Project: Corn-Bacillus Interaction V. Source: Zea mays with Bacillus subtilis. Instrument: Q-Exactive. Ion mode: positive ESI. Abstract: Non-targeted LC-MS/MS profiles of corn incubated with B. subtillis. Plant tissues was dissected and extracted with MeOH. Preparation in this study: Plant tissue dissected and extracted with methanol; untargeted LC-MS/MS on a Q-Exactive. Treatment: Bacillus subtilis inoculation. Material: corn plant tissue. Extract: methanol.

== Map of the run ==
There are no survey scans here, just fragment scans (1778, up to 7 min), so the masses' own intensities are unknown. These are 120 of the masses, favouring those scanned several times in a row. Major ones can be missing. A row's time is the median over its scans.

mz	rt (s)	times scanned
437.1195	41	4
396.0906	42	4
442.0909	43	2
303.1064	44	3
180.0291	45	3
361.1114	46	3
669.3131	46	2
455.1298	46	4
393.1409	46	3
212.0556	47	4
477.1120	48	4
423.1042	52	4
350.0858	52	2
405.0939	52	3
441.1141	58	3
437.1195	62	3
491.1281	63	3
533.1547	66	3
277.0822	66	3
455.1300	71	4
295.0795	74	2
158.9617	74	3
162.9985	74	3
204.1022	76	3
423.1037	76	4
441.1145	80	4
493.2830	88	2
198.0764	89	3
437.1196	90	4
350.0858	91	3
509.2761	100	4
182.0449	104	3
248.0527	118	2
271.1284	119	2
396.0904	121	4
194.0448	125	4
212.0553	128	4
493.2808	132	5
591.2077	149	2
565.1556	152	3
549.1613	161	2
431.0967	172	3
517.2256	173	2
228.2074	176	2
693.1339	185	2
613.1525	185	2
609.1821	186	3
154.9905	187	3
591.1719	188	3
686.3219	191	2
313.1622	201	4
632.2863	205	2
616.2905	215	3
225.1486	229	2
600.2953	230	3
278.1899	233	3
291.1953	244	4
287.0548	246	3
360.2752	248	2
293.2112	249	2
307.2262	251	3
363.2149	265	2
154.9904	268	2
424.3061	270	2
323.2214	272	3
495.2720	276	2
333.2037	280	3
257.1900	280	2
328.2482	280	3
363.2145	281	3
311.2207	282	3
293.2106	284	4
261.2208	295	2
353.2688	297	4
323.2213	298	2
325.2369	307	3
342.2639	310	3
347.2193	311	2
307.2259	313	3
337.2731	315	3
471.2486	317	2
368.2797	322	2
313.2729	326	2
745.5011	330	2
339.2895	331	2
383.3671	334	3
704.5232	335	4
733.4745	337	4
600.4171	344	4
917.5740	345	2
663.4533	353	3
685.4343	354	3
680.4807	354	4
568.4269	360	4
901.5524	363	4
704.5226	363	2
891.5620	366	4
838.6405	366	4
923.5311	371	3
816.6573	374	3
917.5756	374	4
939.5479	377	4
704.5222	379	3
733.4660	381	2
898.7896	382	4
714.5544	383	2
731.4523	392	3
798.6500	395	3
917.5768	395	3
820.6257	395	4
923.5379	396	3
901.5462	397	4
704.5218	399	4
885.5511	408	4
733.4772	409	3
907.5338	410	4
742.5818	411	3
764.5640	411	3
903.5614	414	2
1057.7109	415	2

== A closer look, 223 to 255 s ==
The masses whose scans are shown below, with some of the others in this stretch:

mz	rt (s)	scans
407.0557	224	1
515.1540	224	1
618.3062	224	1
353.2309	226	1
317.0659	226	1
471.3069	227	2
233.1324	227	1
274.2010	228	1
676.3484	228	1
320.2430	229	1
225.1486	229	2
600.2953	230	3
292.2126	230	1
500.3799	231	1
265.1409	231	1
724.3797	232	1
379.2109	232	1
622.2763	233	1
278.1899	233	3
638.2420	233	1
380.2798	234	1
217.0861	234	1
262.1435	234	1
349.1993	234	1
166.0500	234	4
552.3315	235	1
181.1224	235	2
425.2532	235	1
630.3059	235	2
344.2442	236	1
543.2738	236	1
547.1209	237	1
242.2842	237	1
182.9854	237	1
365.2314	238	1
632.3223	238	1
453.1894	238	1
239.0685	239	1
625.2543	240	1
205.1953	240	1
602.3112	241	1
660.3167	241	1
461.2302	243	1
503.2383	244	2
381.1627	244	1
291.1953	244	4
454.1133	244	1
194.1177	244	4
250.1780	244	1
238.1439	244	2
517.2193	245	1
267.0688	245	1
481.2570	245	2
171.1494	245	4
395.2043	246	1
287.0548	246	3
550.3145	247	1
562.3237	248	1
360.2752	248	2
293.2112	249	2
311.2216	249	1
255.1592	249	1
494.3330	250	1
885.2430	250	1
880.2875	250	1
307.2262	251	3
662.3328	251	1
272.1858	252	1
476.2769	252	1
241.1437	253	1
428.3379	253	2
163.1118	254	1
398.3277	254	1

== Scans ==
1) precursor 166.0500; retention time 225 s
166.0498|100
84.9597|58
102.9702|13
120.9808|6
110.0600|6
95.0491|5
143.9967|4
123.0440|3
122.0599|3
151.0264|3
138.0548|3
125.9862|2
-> Likely calcium adduct ion: CaC2H12N3O3+. (p = 0.59)

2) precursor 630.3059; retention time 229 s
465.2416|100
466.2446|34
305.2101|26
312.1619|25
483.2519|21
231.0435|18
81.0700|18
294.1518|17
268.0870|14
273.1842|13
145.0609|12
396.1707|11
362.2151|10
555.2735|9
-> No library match. No confident formula. Small ions: 81.0700 C6H9+.

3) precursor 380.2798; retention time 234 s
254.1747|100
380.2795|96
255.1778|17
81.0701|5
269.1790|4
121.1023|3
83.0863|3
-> Best ion formula, uncertain: C22H38NO4+. (p = 0.63).
Peak assignments:
81.0701 C6H9+
254.1747 C14H24NO3+
380.2795 precursor

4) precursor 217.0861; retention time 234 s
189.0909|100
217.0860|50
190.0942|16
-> Best ion formula, uncertain: C13H13O3+. (p = 0.63).
Peak assignments:
189.0909 C12H13O2+ (CO lost)
217.0860 precursor

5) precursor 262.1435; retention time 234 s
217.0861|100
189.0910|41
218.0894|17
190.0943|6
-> Best ion formula, uncertain: C15H20NO3+. (p = 0.80).
Peak assignments:
189.0910 C12H13O2+ (C3H7NO lost)
217.0861 C13H13O3+ (C2H7N lost)

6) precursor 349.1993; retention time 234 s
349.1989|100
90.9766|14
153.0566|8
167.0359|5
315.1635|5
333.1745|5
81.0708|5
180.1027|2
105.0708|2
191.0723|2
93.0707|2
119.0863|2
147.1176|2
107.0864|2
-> Best ion formula, uncertain: C20H29O5+. A better scan would help confirm this.

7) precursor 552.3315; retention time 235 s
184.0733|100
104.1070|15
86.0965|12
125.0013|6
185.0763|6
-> A weak lead: LPC 18:2;O2, C26H50NO9P, [M+H]+. (p = 0.90).
Peak assignments:
86.0965 C5H12N+
104.1070 C5H14NO+
184.0733 C5H15NO4P+

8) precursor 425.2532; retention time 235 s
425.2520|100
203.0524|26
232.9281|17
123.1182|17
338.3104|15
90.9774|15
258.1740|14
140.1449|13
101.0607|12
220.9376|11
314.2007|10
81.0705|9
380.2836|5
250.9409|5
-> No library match. No confident formula. Small ions: 101.0607 C5H9O2+, 81.0705 C6H9+.

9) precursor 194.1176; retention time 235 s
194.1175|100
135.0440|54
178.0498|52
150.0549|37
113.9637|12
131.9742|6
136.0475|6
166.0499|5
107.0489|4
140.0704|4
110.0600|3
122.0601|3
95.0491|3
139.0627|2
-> C11H16NO2+; most likely C11H15NO2 as [M+H]+. No structure assigned. (p = 0.73).
Peak assignments:
95.0491 C6H7O+ (C5H9NO lost)
107.0489 C7H7O+ (C4H9NO lost)
110.0600 C6H8NO+ (C5H8O lost)
122.0601 C7H8NO+ (C4H8O lost)
135.0440 C8H7O2+ (C3H9N lost)
140.0704 C7H10NO2+ (C4H6 lost)
150.0549 C8H8NO2+ (C3H8 lost)
194.1175 precursor

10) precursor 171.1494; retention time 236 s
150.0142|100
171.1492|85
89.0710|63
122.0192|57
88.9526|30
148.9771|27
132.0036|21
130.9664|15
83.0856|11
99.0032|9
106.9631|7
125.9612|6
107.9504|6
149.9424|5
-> Best ion formula, uncertain: C9H19N2O+. The call may need more than this one scan. Some main peaks are unassigned, so the spectrum may be mixed.

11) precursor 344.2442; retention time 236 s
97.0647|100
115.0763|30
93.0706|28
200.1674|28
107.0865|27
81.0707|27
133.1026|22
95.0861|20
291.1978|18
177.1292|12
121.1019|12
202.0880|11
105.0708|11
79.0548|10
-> C18H34NO5+; most likely C18H30O5 as [M+NH4]+. No structure assigned. (p = 0.94).
Peak assignments:
79.0548 C6H7+
81.0707 C6H9+
93.0706 C7H9+
95.0861 C7H11+
97.0647 C6H9O+
105.0708 C8H9+
107.0865 C8H11+
115.0763 C6H11O2+
121.1019 C9H13+

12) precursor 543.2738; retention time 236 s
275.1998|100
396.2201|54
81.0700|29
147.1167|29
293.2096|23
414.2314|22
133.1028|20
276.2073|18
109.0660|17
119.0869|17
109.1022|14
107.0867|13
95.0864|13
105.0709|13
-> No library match. No confident formula. Precursor loses C5H7NO3 to 414.2314. Small ions: 147.1167 C11H15+, 109.1022 C8H13+, 95.0864 C7H11+, 81.0700 C6H9+.

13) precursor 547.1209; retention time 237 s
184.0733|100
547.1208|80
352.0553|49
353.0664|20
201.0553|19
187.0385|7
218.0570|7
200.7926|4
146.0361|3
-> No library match. Candidate ion formulas, none certain: C22H28O14P+ 0.14; C27H24NaO11+ 0.13.

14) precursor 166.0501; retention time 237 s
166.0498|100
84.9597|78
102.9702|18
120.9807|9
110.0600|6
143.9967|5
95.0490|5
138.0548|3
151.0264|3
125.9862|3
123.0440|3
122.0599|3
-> Likely calcium adduct ion: CaC2H12N3O3+. (p = 0.59)

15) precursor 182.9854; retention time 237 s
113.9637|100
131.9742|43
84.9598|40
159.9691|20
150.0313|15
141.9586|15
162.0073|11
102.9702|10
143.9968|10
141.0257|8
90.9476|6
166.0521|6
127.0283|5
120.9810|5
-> Likely inorganic or metal-containing ion. (p = 0.80)

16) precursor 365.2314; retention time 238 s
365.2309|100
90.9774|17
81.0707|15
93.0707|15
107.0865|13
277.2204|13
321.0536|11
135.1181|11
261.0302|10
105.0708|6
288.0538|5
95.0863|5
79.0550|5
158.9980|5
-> Best ion formula, uncertain: C21H33O5+.

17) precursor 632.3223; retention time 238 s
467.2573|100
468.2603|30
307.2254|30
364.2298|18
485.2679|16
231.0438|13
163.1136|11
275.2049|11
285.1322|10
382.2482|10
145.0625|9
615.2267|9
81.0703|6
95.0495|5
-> Best ion formula, uncertain: C29H50N3O10S+. A better scan would help confirm this. (p = 0.75).
Peak assignments:
81.0703 C6H9+
95.0495 C6H7O+
275.2049 C15H31O2S+
364.2298 C21H34NO2S+
485.2679 C24H41N2O6S+

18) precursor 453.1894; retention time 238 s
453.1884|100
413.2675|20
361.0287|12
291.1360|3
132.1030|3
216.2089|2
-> Best ion formula, uncertain: C24H30NaO7+. This ion alone may not settle the call.

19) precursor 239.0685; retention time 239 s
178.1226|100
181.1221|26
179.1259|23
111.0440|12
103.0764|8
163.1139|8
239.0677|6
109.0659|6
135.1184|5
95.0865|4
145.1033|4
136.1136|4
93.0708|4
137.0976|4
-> Best ion formula, uncertain: C13H12NaO3+. This ion alone may not settle the call. Some main peaks are unassigned, so the spectrum may be mixed.

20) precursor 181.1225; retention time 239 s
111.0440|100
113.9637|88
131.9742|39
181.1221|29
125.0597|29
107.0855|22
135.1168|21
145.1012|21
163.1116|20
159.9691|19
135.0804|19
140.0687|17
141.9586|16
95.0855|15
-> C11H17O2+; most likely C11H16O2 as [M+H]+. No structure assigned. (p = 0.76).
Peak assignments:
95.0855 C7H11+ (C4H6O2 lost)
107.0855 C8H11+ (C3H6O2 lost)
111.0440 C6H7O2+ (C5H10 lost)
125.0597 C7H9O2+ (C4H8 lost)
135.0804 C9H11O+ (C2H6O lost)
135.1168 C10H15+ (CH2O2 lost)
145.1012 C11H13+ (2 H2O lost)
163.1116 C11H15O+ (H2O lost)
181.1221 precursor

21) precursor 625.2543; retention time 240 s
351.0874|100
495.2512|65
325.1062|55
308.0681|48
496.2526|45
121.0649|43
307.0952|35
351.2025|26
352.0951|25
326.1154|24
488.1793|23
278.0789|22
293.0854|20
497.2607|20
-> Tentatively Grossamide or its isomer, COc1cc(C2Oc3c(OC)cc(C=CC(=O)NCCc4ccc(O)cc4)cc3C2C(=O)NCCc2ccc(O)cc2)ccc1O or a related isomer (C36H36N2O8, [M+H]+). (p = 0.69).
Possible structures for C36H36N2O8 [M+H]+ (probability):
Grossamide or its isomer, COc1cc(C2Oc3c(OC)cc(C=CC(=O)NCCc4ccc(O)cc4)cc3C2C(=O)NCCc2ccc(O)cc2)ccc1O (22%)
COc1cc(C=C(C(=O)NCCc2ccc(O)cc2)C(=Cc2ccc(O)c(OC)c2)C(=O)NCCc2ccc(O)cc2)ccc1O (4%)
something else (74%)
Peak assignments:
121.0649 C8H9O+
278.0789 C14H14O6+•
293.0854 C21H11NO+•
307.0952 C19H15O4+
308.0681 C18H12O5+•
325.1062 C19H17O5+
326.1154 C19H18O5+•
351.0874 C20H15O6+
352.0951 C23H14NO3+
496.2526 C35H32N2O+•

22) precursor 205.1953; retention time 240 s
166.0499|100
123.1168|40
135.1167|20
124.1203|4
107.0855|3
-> Best ion formula, uncertain: C15H25+. Some main peaks are unassigned, so the spectrum may be mixed.

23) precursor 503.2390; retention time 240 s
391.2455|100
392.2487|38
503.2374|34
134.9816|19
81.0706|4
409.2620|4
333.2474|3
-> Best ion formula, uncertain: C22H41NaO9P+. (p = 0.66).
Peak assignments:
81.0706 C6H9+
134.9816 CH5NaO4P+
391.2455 C21H36NaO5+
503.2374 precursor

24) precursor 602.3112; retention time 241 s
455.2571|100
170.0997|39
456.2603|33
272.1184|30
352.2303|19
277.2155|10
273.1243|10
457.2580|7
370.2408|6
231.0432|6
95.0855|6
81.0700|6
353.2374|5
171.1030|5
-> Best ion formula, uncertain: C28H48N3O9S+. This ion alone may not settle the call. (p = 0.68).
Peak assignments:
81.0700 C6H9+
95.0855 C7H11+
170.0997 C9H16NS+
272.1184 C18H14N3+
277.2155 C18H29O2+
352.2303 C20H34NO2S+
353.2374 C17H37O5S+
370.2408 C20H36NO3S+
455.2571 C23H39N2O5S+

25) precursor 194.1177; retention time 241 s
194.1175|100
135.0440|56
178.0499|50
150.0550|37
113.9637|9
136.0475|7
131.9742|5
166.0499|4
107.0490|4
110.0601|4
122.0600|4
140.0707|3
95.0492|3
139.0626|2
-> C11H16NO2+; most likely C11H15NO2 as [M+H]+. No structure assigned. (p = 0.73).
Peak assignments:
95.0492 C6H7O+ (C5H9NO lost)
107.0490 C7H7O+ (C4H9NO lost)
110.0601 C6H8NO+ (C5H8O lost)
122.0600 C7H8NO+ (C4H8O lost)
135.0440 C8H7O2+ (C3H9N lost)
140.0707 C7H10NO2+ (C4H6 lost)
150.0550 C8H8NO2+ (C3H8 lost)
194.1175 precursor

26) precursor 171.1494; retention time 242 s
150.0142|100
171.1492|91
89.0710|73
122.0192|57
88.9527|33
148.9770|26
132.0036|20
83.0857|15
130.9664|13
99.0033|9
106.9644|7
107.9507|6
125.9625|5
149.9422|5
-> Best ion formula, uncertain: C9H19N2O+. The call may need more than this one scan. Some main peaks are unassigned, so the spectrum may be mixed.

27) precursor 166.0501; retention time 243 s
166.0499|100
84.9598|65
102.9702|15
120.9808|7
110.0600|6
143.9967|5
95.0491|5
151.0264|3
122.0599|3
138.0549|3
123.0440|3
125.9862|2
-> Likely calcium adduct ion: CaC2H12N3O3+. (p = 0.59)

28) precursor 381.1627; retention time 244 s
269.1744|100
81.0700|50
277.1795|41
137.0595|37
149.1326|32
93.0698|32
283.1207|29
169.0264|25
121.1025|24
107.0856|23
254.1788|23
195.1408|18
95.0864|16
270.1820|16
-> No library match. No confident formula. Small ions: 149.1326 C11H17+, 107.0856 C8H11+, 95.0864 C7H11+, 93.0698 C7H9+, 81.0700 C6H9+.

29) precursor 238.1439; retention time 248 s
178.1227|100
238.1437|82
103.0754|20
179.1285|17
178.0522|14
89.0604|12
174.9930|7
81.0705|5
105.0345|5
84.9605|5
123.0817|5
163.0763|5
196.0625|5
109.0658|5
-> Best ion formula, uncertain: C13H20NO3+. (p = 0.83).
Peak assignments:
81.0705 C6H9+
103.0754 C5H11O2+
109.0658 C7H9O+
163.0763 C10H11O2+ (C3H9NO lost)
178.1227 C11H16NO+ (C2H4O2 lost)
238.1437 precursor

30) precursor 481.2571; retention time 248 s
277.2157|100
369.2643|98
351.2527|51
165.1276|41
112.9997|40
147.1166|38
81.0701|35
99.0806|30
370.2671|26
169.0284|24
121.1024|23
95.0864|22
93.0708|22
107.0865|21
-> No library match. No confident formula. Small ions: 147.1166 C11H15+, 107.0865 C8H11+, 95.0864 C7H11+, 93.0708 C7H9+, 81.0701 C6H9+.

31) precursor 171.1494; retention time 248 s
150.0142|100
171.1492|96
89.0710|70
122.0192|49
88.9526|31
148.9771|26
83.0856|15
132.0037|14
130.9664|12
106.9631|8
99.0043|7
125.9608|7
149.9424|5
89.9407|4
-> Best ion formula, uncertain: C9H19N2O+. Possibly formed in the source. Some main peaks are unassigned, so the spectrum may be mixed.

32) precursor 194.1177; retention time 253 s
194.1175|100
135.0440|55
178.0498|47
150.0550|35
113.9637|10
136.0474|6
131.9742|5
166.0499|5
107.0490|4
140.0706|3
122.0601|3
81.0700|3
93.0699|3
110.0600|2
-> C11H16NO2+; most likely C11H15NO2 as [M+H]+. No structure assigned. (p = 0.73).
Peak assignments:
81.0700 C6H9+
93.0699 C7H9+
107.0490 C7H7O+ (C4H9NO lost)
110.0600 C6H8NO+ (C5H8O lost)
122.0601 C7H8NO+ (C4H8O lost)
135.0440 C8H7O2+ (C3H9N lost)
140.0706 C7H10NO2+ (C4H6 lost)
150.0550 C8H8NO2+ (C3H8 lost)
194.1175 precursor

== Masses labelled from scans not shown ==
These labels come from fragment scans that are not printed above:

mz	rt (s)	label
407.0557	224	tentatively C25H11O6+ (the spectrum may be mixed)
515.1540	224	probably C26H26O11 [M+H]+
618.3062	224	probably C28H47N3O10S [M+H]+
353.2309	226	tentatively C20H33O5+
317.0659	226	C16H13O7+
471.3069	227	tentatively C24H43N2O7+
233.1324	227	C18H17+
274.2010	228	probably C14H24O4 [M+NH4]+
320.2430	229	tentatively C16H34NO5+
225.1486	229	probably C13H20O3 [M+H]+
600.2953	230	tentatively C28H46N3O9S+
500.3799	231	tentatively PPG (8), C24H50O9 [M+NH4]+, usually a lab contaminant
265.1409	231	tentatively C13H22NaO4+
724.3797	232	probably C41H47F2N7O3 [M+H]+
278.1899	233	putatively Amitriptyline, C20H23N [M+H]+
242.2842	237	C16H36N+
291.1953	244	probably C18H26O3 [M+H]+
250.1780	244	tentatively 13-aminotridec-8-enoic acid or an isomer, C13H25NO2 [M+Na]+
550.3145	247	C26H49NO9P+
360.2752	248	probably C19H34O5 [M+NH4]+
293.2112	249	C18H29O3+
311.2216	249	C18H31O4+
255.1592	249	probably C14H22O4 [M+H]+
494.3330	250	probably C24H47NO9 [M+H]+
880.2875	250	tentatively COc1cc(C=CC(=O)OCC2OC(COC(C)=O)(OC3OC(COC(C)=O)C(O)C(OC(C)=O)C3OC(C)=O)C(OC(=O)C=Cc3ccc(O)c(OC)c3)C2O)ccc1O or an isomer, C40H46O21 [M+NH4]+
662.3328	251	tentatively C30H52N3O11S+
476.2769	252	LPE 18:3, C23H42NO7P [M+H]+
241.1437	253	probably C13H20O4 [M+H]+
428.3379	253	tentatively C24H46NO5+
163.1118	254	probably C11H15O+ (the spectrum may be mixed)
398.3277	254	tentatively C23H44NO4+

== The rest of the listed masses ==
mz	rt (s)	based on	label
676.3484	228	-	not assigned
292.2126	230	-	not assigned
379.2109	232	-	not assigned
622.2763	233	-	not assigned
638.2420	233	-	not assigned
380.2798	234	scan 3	tentatively C22H38NO4+
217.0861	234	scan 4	tentatively C13H13O3+
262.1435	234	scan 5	tentatively C15H20NO3+
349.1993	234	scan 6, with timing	tentatively C20H29O5+, though it may just be [M+Na]+ of the molecule that gives 344.2442 (C18H30O5)
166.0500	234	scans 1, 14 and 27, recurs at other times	probably a calcium adduct ion (perhaps background, or a peak's tail)
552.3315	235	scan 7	tentatively LPC 18:2;O2, C26H50NO9P [M+H]+
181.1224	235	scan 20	probably C11H16O2 [M+H]+
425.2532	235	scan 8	not assigned
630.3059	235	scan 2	not assigned
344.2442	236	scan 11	probably C18H30O5 [M+NH4]+
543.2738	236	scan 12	not assigned
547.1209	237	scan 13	not assigned
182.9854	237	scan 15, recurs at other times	probably an inorganic or metal-containing ion (perhaps background, or a peak's tail)
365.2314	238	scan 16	tentatively C21H33O5+
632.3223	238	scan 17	tentatively C29H50N3O10S+
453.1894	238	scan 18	tentatively C24H30NaO7+
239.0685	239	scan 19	tentatively C13H12NaO3+ (the spectrum may be mixed)
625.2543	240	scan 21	tentatively Grossamide or its isomer, C36H36N2O8 [M+H]+
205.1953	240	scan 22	tentatively C15H25+ (the spectrum may be mixed)
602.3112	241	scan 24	tentatively C28H48N3O9S+
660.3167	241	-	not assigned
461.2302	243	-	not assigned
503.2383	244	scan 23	tentatively C22H41NaO9P+
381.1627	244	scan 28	not assigned
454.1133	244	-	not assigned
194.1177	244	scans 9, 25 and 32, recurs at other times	probably C11H15NO2 [M+H]+ (perhaps background, or a peak's tail)
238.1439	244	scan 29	tentatively C13H20NO3+
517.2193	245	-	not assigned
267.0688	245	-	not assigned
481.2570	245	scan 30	not assigned
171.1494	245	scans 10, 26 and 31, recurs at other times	tentatively C9H19N2O+ (the spectrum may be mixed) (perhaps background, or a peak's tail)
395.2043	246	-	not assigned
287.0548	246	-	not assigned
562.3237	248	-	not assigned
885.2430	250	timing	probably [M+Na]+ of the molecule that gives 880.2875 (C40H46O21)
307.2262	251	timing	probably [M+H-2H2O]+ of the molecule that gives 360.2752 (C19H34O5)
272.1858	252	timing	probably [M+NH4]+ of the molecule that gives 255.1592 (C14H22O4)

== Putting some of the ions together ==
- At 248 s, 2 masses probably come from one molecule, C19H34O5: 360.2752 [M+NH4]+ and 307.2262 [M+H-2H2O]+.
- At 249 s, 2 masses probably come from one molecule, C14H22O4: 255.1592 [M+H]+ and 272.1858 [M+NH4]+.
- At 250 s, 2 masses probably come from one molecule, tentatively COc1cc(C=CC(=O)OCC2OC(COC(C)=O)(OC3OC(COC(C)=O)C(O)C(OC(C)=O)C3OC(C)=O)C(OC(=O)C=Cc3ccc(O)c(OC)c3)C2O)ccc1O or an isomer (C40H46O21): 880.2875 [M+NH4]+ and 885.2430 [M+Na]+.